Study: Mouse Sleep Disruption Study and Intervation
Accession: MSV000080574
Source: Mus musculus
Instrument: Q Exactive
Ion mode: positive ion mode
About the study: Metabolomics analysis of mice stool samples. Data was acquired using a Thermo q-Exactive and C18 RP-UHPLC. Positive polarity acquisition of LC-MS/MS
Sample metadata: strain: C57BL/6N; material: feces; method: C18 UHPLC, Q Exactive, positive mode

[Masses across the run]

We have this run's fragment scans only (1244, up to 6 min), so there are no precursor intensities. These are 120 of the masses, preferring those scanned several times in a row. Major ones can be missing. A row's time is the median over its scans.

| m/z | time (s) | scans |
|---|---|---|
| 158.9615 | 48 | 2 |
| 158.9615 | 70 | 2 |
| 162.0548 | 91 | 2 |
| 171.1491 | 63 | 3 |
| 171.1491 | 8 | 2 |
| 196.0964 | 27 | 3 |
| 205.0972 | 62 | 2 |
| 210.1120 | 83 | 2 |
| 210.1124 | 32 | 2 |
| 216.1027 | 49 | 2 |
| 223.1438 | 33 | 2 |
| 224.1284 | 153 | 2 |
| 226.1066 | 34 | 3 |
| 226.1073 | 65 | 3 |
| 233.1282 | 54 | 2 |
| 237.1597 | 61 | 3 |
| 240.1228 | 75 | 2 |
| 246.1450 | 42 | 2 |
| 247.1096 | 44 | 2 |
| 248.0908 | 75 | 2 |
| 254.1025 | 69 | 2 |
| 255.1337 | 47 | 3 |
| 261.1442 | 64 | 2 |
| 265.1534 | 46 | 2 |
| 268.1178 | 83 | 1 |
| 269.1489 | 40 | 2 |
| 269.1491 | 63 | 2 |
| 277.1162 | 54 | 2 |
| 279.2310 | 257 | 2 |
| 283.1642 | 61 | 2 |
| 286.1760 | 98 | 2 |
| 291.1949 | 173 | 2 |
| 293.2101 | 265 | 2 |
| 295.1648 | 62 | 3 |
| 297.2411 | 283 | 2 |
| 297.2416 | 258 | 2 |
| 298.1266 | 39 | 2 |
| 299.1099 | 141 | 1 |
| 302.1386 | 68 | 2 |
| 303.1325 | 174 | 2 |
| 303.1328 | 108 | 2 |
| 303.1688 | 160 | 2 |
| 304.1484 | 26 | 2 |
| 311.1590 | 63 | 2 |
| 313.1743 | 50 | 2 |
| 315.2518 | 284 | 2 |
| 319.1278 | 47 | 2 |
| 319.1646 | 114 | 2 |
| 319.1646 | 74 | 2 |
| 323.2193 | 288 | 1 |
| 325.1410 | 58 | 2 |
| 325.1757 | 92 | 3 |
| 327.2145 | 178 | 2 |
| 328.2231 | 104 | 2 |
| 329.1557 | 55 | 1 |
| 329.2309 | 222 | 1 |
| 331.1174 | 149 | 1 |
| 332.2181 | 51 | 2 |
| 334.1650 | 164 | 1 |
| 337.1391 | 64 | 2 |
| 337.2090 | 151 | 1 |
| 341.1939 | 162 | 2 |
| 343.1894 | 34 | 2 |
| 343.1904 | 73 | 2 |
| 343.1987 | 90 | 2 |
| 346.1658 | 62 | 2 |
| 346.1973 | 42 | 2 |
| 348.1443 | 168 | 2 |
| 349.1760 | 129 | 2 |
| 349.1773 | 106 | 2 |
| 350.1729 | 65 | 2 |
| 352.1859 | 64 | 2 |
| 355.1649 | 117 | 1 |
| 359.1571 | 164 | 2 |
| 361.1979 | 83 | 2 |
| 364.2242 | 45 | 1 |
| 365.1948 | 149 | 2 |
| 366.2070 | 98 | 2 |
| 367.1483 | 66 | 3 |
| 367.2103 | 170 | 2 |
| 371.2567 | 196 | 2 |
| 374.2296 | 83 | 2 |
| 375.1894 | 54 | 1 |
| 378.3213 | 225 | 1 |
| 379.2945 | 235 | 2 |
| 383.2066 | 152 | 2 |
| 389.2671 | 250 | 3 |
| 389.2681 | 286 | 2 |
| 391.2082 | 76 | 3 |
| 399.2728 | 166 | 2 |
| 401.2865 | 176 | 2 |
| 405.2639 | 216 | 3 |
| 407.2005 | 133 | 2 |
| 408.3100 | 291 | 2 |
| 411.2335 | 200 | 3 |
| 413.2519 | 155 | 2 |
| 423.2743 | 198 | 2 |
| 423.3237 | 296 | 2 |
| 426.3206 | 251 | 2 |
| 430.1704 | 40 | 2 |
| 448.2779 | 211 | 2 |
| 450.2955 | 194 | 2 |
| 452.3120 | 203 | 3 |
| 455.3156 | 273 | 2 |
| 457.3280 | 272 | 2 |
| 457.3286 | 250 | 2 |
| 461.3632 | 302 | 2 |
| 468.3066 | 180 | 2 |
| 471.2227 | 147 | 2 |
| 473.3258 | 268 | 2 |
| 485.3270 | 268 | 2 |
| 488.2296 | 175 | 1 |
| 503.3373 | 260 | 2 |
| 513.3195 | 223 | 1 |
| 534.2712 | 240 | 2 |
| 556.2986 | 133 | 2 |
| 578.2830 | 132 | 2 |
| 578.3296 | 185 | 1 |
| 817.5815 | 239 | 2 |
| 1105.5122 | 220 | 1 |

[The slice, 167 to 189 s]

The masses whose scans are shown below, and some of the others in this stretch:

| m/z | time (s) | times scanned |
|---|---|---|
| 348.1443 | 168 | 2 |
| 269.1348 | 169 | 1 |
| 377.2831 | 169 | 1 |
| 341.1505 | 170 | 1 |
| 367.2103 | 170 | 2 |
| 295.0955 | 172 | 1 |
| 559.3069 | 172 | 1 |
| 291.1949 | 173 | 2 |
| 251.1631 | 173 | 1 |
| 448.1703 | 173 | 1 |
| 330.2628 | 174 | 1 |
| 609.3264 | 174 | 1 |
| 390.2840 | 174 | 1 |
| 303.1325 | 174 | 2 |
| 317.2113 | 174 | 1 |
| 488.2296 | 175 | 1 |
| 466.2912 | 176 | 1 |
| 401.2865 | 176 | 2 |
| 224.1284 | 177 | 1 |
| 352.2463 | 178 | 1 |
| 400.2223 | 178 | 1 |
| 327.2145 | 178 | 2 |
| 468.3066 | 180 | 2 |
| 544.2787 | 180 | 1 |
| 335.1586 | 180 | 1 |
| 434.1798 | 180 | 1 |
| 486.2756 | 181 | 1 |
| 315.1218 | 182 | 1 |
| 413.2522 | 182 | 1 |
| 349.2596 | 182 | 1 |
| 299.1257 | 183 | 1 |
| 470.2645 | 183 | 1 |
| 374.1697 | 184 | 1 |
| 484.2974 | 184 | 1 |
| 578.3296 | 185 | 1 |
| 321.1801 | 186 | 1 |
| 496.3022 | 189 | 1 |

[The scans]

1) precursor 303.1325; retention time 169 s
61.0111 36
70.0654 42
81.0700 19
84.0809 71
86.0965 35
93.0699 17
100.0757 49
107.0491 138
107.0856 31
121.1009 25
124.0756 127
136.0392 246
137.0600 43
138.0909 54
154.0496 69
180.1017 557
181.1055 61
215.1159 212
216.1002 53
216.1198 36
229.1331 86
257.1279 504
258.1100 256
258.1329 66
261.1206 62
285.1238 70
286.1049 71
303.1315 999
Tentative composition C16H19N2O4+. This scan alone may not settle the call. Estimated probability 0.89.
Fragment ions:
- 303.1315 C16H19N2O4+ (precursor)
- 285.1238 C16H17N2O3+
- 257.1279 C15H17N2O2+
- 229.1331 C14H17N2O+
- 180.1017 C10H14NO2+
- 154.0496 C7H8NO3+
- 138.0909 C8H12NO+
- 137.0600 C8H9O2+
- 136.0392 C7H6NO2+
- 124.0756 C7H10NO+
- 121.1009 C9H13+
- 107.0856 C8H11+
- 107.0491 C7H7O+
- 100.0757 C5H10NO+
- 86.0965 C5H12N+
- 84.0809 C5H10N+
- 70.0654 C4H8N+

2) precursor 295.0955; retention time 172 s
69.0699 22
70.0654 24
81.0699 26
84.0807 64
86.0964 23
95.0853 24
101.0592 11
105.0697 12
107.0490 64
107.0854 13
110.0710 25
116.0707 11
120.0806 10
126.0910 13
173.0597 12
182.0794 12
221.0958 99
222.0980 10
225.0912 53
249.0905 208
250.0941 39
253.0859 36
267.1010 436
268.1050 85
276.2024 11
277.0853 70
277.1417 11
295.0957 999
Formula candidates: C10H19N2O6S+ 0.28; C13H16ClN4O2+ 0.25. Losses from the precursor: H2O to 277.0853, CO to 267.1010, CH2O2 to 249.0905, C2H2O3 to 221.0958. Low-mass fragments fit 95.0853 C7H11+, 86.0964 C5H12N+, 84.0807 C5H10N+, 81.0699 C6H9+, 70.0654 C4H8N+, 69.0699 C5H9+.

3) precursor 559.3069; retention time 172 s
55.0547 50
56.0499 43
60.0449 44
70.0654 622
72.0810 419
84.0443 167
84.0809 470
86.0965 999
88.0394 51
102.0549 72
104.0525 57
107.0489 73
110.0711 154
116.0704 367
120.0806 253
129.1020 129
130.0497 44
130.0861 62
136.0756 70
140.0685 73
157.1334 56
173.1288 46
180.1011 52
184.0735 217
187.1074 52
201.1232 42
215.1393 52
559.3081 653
Low-mass fragments fit 120.0806 C8H10N+, 116.0704 C5H10NO2+, 102.0549 C4H8NO2+, 88.0394 C3H6NO2+, 86.0965 C5H12N+, 84.0809 C5H10N+, 84.0443 C4H6NO+, 72.0810 C4H10N+, 70.0654 C4H8N+, 55.0547 C4H7+. Possible markers: 120.0806 (phenylalanine immonium), 84.0809 (lysine or pipecolate immonium), 84.0443 (glutamate or glutamine fragment).

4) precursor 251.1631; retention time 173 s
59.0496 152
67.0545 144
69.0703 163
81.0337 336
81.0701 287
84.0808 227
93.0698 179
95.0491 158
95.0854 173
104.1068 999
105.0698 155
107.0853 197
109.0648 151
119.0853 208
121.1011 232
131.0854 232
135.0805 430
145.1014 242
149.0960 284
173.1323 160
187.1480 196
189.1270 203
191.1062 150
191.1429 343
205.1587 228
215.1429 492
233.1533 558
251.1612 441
Losses from the precursor: H2O to 233.1533, 2 H2O to 215.1429, CH2O2 to 205.1587, C2H4O2 to 191.1429. Low-mass fragments fit 173.1323 C13H17+, 145.1014 C11H13+, 131.0854 C10H11+, 121.1011 C9H13+, 119.0853 C9H11+, 107.0853 C8H11+, 105.0698 C8H9+, 104.1068 C5H14NO+, 95.0854 C7H11+, 93.0698 C7H9+, 84.0808 C5H10N+, 81.0701 C6H9+, 69.0703 C5H9+, 67.0545 C5H7+, 59.0496 C3H7O+. Possible markers: 104.1068 (choline), 84.0808 (lysine or pipecolate immonium).

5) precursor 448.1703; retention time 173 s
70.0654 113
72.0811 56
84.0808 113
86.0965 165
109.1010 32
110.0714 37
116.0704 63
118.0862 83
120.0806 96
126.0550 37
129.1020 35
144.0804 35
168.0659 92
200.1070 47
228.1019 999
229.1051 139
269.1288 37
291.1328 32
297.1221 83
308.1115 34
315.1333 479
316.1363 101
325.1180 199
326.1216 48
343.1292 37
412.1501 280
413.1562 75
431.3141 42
Formula candidates: C21H26N3O8+ 0.60. If right, neutral C21H25N3O8, [M+H]+. Assuming C21H26N3O8+: peaks explained: 412.1501 C21H22N3O6+, 325.1180 C18H17N2O4+, 315.1333 C17H19N2O4+, 297.1221 C17H17N2O3+, 228.1019 C14H14NO2+, 200.1070 C13H14NO+, 168.0659 C8H10NO3+, 120.0806 C8H10N+, 118.0862 C5H12NO2+, 116.0704 C5H10NO2+, 86.0965 C5H12N+, 84.0808 C5H10N+, 72.0811 C4H10N+, 70.0654 C4H8N+. Losses from the precursor: 2 H2O to 412.1501.

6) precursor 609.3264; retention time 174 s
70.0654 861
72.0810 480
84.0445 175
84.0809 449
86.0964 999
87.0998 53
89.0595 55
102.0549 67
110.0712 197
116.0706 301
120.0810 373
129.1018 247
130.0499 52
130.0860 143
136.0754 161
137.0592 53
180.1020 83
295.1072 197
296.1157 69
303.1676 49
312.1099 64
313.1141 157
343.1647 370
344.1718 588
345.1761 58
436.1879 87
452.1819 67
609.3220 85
C33H45N4O7+; most likely C33H44N4O7 as [M+H]+. No structure assigned. This scan alone may not settle the call. Estimated probability 0.79.
Fragment ions:
- 609.3220 C33H45N4O7+ (precursor)
- 452.1819 C24H26N3O6+
- 436.1879 C24H26N3O5+
- 344.1718 C16H26NO7+
- 343.1647 C19H23N2O4+
- 313.1141 C12H17N4O6+
- 295.1072 C17H15N2O3+
- 180.1020 C10H14NO2+
- 137.0592 C8H9O2+
- 136.0754 C8H10NO+
- 130.0499 C5H8NO3+
- 129.1018 C6H13N2O+
- 120.0810 C8H10N+
- 116.0706 C5H10NO2+
- 110.0712 C5H8N3+
- 102.0549 C4H8NO2+
- 86.0964 C5H12N+
- 84.0809 C5H10N+
- 84.0445 C4H6NO+
- 72.0810 C4H10N+
- 70.0654 C4H8N+

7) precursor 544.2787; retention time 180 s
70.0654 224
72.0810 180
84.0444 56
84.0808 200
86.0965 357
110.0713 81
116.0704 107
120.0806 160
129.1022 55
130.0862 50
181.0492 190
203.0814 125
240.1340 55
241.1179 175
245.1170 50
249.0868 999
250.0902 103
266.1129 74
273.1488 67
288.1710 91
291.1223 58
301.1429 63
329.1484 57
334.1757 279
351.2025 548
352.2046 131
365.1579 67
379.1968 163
Low-mass fragments fit 120.0806 C8H10N+, 116.0704 C5H10NO2+, 86.0965 C5H12N+, 84.0808 C5H10N+, 84.0444 C4H6NO+, 72.0810 C4H10N+, 70.0654 C4H8N+. Possible markers: 120.0806 (phenylalanine immonium), 86.0965 (leucine or isoleucine immonium), 84.0808 (lysine or pipecolate immonium).

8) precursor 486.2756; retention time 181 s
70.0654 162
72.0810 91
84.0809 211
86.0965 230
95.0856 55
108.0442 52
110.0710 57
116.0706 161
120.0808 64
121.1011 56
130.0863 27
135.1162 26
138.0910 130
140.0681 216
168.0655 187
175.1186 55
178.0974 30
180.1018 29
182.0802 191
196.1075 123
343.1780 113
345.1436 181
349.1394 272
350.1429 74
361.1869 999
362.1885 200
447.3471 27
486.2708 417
Low-mass fragments fit 121.1011 C9H13+, 120.0808 C8H10N+, 116.0706 C5H10NO2+, 95.0856 C7H11+, 86.0965 C5H12N+, 84.0809 C5H10N+, 72.0810 C4H10N+, 70.0654 C4H8N+. Possible markers: 86.0965 (leucine or isoleucine immonium), 84.0809 (lysine or pipecolate immonium), 70.0654 (proline immonium).

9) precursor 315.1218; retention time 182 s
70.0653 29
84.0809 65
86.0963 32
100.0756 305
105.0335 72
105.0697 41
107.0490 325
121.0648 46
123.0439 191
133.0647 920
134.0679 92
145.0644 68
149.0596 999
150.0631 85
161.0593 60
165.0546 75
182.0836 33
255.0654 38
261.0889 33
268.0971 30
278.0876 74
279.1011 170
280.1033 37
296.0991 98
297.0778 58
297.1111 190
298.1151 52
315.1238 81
C18H19O5+; most likely C18H18O5 as [M+H]+. No structure assigned. Estimated probability 0.94. Class: Furanoid lignans.
Ranked candidates for C18H18O5 [M+H]+:
- 4-Hydroxyenterolactone, O=C1OCC(Cc2cccc(O)c2)C1Cc1ccc(O)c(O)c1 7%
- 4'-Hydroxyenterolactone, O=C1OCC(Cc2ccc(O)c(O)c2)C1Cc1cccc(O)c1 5%
- 5-Hydroxyenterolactone, O=C1OCC(Cc2cccc(O)c2)C1Cc1cc(O)cc(O)c1 4%
- 6'-Hydroxyenterolactone, O=C1OCC(Cc2cc(O)ccc2O)C1Cc1cccc(O)c1 3%
- none of these 81%
Fragment ions:
- 315.1238 C18H19O5+ (precursor)
- 297.1111 C18H17O4+
- 279.1011 C18H15O3+
- 165.0546 C9H9O3+
- 161.0593 C10H9O2+
- 149.0596 C9H9O2+
- 145.0644 C10H9O+
- 133.0647 C9H9O+
- 123.0439 C7H7O2+
- 121.0648 C8H9O+
- 107.0490 C7H7O+
- 105.0697 C8H9+
- 105.0335 C7H5O+

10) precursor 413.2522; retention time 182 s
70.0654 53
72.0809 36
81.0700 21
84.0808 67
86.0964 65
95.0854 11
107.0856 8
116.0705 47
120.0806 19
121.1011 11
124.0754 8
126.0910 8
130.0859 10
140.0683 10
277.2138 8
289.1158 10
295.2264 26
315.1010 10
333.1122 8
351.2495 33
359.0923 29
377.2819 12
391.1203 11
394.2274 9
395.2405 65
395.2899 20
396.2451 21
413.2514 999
Losses from the precursor: H2O to 395.2405. Low-mass fragments fit 121.1011 C9H13+, 120.0806 C8H10N+, 116.0705 C5H10NO2+, 107.0856 C8H11+, 95.0854 C7H11+, 86.0964 C5H12N+, 84.0808 C5H10N+, 81.0700 C6H9+, 72.0809 C4H10N+, 70.0654 C4H8N+. Possible markers: 120.0806 (phenylalanine immonium), 86.0964 (leucine or isoleucine immonium), 84.0808 (lysine or pipecolate immonium).

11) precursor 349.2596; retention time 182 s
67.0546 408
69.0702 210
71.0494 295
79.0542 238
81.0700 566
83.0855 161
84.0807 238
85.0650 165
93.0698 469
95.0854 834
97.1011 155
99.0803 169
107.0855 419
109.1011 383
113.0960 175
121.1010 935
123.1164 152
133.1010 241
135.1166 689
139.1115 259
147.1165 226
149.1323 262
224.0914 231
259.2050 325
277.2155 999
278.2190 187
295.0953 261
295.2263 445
Formula candidates: C19H33N4O2+ 0.16. Low-mass fragments fit 149.1323 C11H17+, 147.1165 C11H15+, 135.1166 C10H15+, 133.1010 C10H13+, 123.1164 C9H15+, 121.1010 C9H13+, 109.1011 C8H13+, 107.0855 C8H11+, 97.1011 C7H13+, 95.0854 C7H11+, 93.0698 C7H9+, 85.0650 C5H9O+, 84.0807 C5H10N+, 83.0855 C6H11+, 81.0700 C6H9+, 79.0542 C6H7+, 69.0702 C5H9+, 67.0546 C5H7+. Possible markers: 84.0807 (lysine or pipecolate immonium).

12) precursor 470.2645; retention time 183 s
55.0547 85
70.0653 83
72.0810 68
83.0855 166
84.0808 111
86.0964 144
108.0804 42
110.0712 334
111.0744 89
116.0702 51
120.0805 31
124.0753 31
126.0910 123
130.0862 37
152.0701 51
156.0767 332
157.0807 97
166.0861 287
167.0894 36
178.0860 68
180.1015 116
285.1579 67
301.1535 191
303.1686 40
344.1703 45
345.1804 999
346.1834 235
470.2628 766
Formula candidates: C26H36N3O5+ 0.17. Low-mass fragments fit 116.0702 C5H10NO2+, 86.0964 C5H12N+, 84.0808 C5H10N+, 83.0855 C6H11+, 72.0810 C4H10N+, 70.0653 C4H8N+, 55.0547 C4H7+.

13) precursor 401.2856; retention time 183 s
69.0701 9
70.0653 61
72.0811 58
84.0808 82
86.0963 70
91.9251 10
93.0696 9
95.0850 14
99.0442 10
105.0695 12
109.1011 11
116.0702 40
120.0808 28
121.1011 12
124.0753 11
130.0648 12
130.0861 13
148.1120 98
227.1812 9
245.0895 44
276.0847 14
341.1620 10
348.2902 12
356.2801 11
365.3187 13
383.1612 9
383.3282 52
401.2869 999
Tentative composition C17H41N2O8+. This ion alone may not settle the call. Estimated probability 0.87.
Fragment ions:
- 401.2869 C17H41N2O8+ (precursor)
- 148.1120 C10H14N+
- 130.0648 C9H8N+
- 124.0753 C7H10NO+
- 121.1011 C9H13+
- 120.0808 C8H10N+
- 116.0702 C5H10NO2+
- 109.1011 C8H13+
- 105.0695 C8H9+
- 99.0442 C5H7O2+
- 95.0850 C7H11+
- 93.0696 C7H9+
- 86.0963 C5H12N+
- 84.0808 C5H10N+
- 72.0811 C4H10N+
- 70.0653 C4H8N+
- 69.0701 C5H9+

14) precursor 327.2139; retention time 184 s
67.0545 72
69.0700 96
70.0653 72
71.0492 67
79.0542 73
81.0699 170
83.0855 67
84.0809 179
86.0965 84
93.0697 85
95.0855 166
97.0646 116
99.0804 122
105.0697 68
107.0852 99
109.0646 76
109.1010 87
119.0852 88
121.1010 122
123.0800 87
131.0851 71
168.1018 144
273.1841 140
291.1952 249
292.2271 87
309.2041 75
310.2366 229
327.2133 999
Losses from the precursor: H2O to 309.2041. Low-mass fragments fit 131.0851 C10H11+, 121.1010 C9H13+, 119.0852 C9H11+, 109.1010 C8H13+, 107.0852 C8H11+, 105.0697 C8H9+, 95.0855 C7H11+, 93.0697 C7H9+, 86.0965 C5H12N+, 84.0809 C5H10N+, 83.0855 C6H11+, 81.0699 C6H9+, 79.0542 C6H7+, 70.0653 C4H8N+, 69.0700 C5H9+, 67.0545 C5H7+. Possible markers: 86.0965 (leucine or isoleucine immonium), 84.0809 (lysine or pipecolate immonium), 70.0653 (proline immonium).

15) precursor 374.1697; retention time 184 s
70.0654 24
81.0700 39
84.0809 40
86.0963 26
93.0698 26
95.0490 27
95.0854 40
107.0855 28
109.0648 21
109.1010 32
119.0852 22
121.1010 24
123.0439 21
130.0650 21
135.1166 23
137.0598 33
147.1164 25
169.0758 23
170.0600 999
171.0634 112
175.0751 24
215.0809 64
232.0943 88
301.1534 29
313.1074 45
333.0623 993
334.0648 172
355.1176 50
Tentative composition C19H24N3O5+. This scan alone may not settle the call. Some main peaks are unassigned, so the spectrum may be mixed.

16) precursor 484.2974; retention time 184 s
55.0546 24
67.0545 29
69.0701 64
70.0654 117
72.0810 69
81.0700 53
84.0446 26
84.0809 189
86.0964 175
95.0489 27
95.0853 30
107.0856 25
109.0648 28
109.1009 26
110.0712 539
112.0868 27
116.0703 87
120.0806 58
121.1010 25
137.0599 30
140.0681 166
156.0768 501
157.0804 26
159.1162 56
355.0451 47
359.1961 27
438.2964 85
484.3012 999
Tentative composition C24H42N3O7+. This scan alone may not settle the call. Estimated probability 0.51.
Fragment ions:
- 484.3012 C24H42N3O7+ (precursor)
- 438.2964 C23H40N3O5+
- 159.1162 C12H15+
- 156.0768 C6H10N3O2+
- 137.0599 C8H9O2+
- 121.1010 C9H13+
- 120.0806 C8H10N+
- 116.0703 C5H10NO2+
- 112.0868 C5H10N3+
- 110.0712 C5H8N3+
- 109.1009 C8H13+
- 109.0648 C7H9O+
- 107.0856 C8H11+
- 95.0853 C7H11+
- 95.0489 C6H7O+
- 86.0964 C5H12N+
- 84.0809 C5H10N+
- 84.0446 C4H6NO+
- 81.0700 C6H9+
- 72.0810 C4H10N+
- 70.0654 C4H8N+
- 69.0701 C5H9+
- 67.0545 C5H7+
- 55.0546 C4H7+

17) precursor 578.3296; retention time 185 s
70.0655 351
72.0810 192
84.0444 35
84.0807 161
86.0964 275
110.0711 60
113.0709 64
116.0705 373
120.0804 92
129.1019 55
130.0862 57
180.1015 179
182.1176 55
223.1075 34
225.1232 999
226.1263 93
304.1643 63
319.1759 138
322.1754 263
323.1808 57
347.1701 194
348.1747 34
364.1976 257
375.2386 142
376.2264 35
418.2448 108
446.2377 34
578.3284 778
Low-mass fragments fit 120.0804 C8H10N+, 116.0705 C5H10NO2+, 113.0709 C5H9N2O+, 86.0964 C5H12N+, 84.0807 C5H10N+, 72.0810 C4H10N+, 70.0655 C4H8N+. Possible markers: 86.0964 (leucine or isoleucine immonium), 84.0807 (lysine or pipecolate immonium), 70.0655 (proline immonium).

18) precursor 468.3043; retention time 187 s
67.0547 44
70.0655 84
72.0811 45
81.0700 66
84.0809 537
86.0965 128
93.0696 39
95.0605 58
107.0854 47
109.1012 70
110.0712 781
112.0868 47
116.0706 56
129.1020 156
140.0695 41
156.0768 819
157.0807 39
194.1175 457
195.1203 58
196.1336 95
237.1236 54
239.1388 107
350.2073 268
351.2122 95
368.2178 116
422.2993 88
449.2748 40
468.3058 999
Formula candidates: C24H42N3O6+ 0.27. Losses from the precursor: CH2O2 to 422.2993. Low-mass fragments fit 116.0706 C5H10NO2+, 109.1012 C8H13+, 107.0854 C8H11+, 95.0605 C5H7N2+, 86.0965 C5H12N+, 84.0809 C5H10N+, 81.0700 C6H9+, 72.0811 C4H10N+, 70.0655 C4H8N+, 67.0547 C5H7+. Possible markers: 86.0965 (leucine or isoleucine immonium), 84.0809 (lysine or pipecolate immonium).

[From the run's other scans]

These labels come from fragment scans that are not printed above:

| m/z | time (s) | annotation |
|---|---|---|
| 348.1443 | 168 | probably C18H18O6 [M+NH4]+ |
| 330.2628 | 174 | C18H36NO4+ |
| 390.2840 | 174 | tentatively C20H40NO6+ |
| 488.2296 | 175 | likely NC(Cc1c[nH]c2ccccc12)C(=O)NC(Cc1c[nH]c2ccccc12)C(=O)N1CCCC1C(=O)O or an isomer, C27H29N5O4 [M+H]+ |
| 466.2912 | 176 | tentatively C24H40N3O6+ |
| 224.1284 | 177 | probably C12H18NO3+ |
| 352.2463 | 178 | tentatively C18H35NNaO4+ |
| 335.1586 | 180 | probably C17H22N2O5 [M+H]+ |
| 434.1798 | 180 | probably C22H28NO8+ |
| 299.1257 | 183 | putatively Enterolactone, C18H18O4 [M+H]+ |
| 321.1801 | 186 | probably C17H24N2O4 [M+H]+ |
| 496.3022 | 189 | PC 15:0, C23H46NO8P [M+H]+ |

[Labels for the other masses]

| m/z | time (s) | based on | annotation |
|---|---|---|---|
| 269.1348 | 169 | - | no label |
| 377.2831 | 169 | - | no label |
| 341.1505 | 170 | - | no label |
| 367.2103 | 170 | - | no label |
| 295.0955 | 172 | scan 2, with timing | probably [M+H-2H2O]+ of the molecule that gives 348.1443 (C18H18O6) |
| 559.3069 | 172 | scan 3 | no label |
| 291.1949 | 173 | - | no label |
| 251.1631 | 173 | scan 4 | no label |
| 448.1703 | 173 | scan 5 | no label |
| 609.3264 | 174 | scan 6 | probably C33H44N4O7 [M+H]+ |
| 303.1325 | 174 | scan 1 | tentatively C16H19N2O4+ |
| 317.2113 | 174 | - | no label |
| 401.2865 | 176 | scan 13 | tentatively C17H41N2O8+ |
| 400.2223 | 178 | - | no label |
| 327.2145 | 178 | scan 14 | no label |
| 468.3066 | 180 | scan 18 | no label |
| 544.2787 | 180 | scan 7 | no label |
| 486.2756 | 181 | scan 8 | no label |
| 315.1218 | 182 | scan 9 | probably C18H18O5 [M+H]+ |
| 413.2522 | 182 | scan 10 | no label |
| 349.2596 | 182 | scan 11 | no label |
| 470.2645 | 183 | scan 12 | no label |
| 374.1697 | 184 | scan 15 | tentatively C19H24N3O5+ (the spectrum may be mixed) |
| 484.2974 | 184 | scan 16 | tentatively C24H42N3O7+ |
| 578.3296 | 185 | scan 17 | no label |

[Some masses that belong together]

- At 168 s, 2 masses probably come from one molecule, C18H18O6: 348.1443 [M+NH4]+ and 295.0955 [M+H-2H2O]+.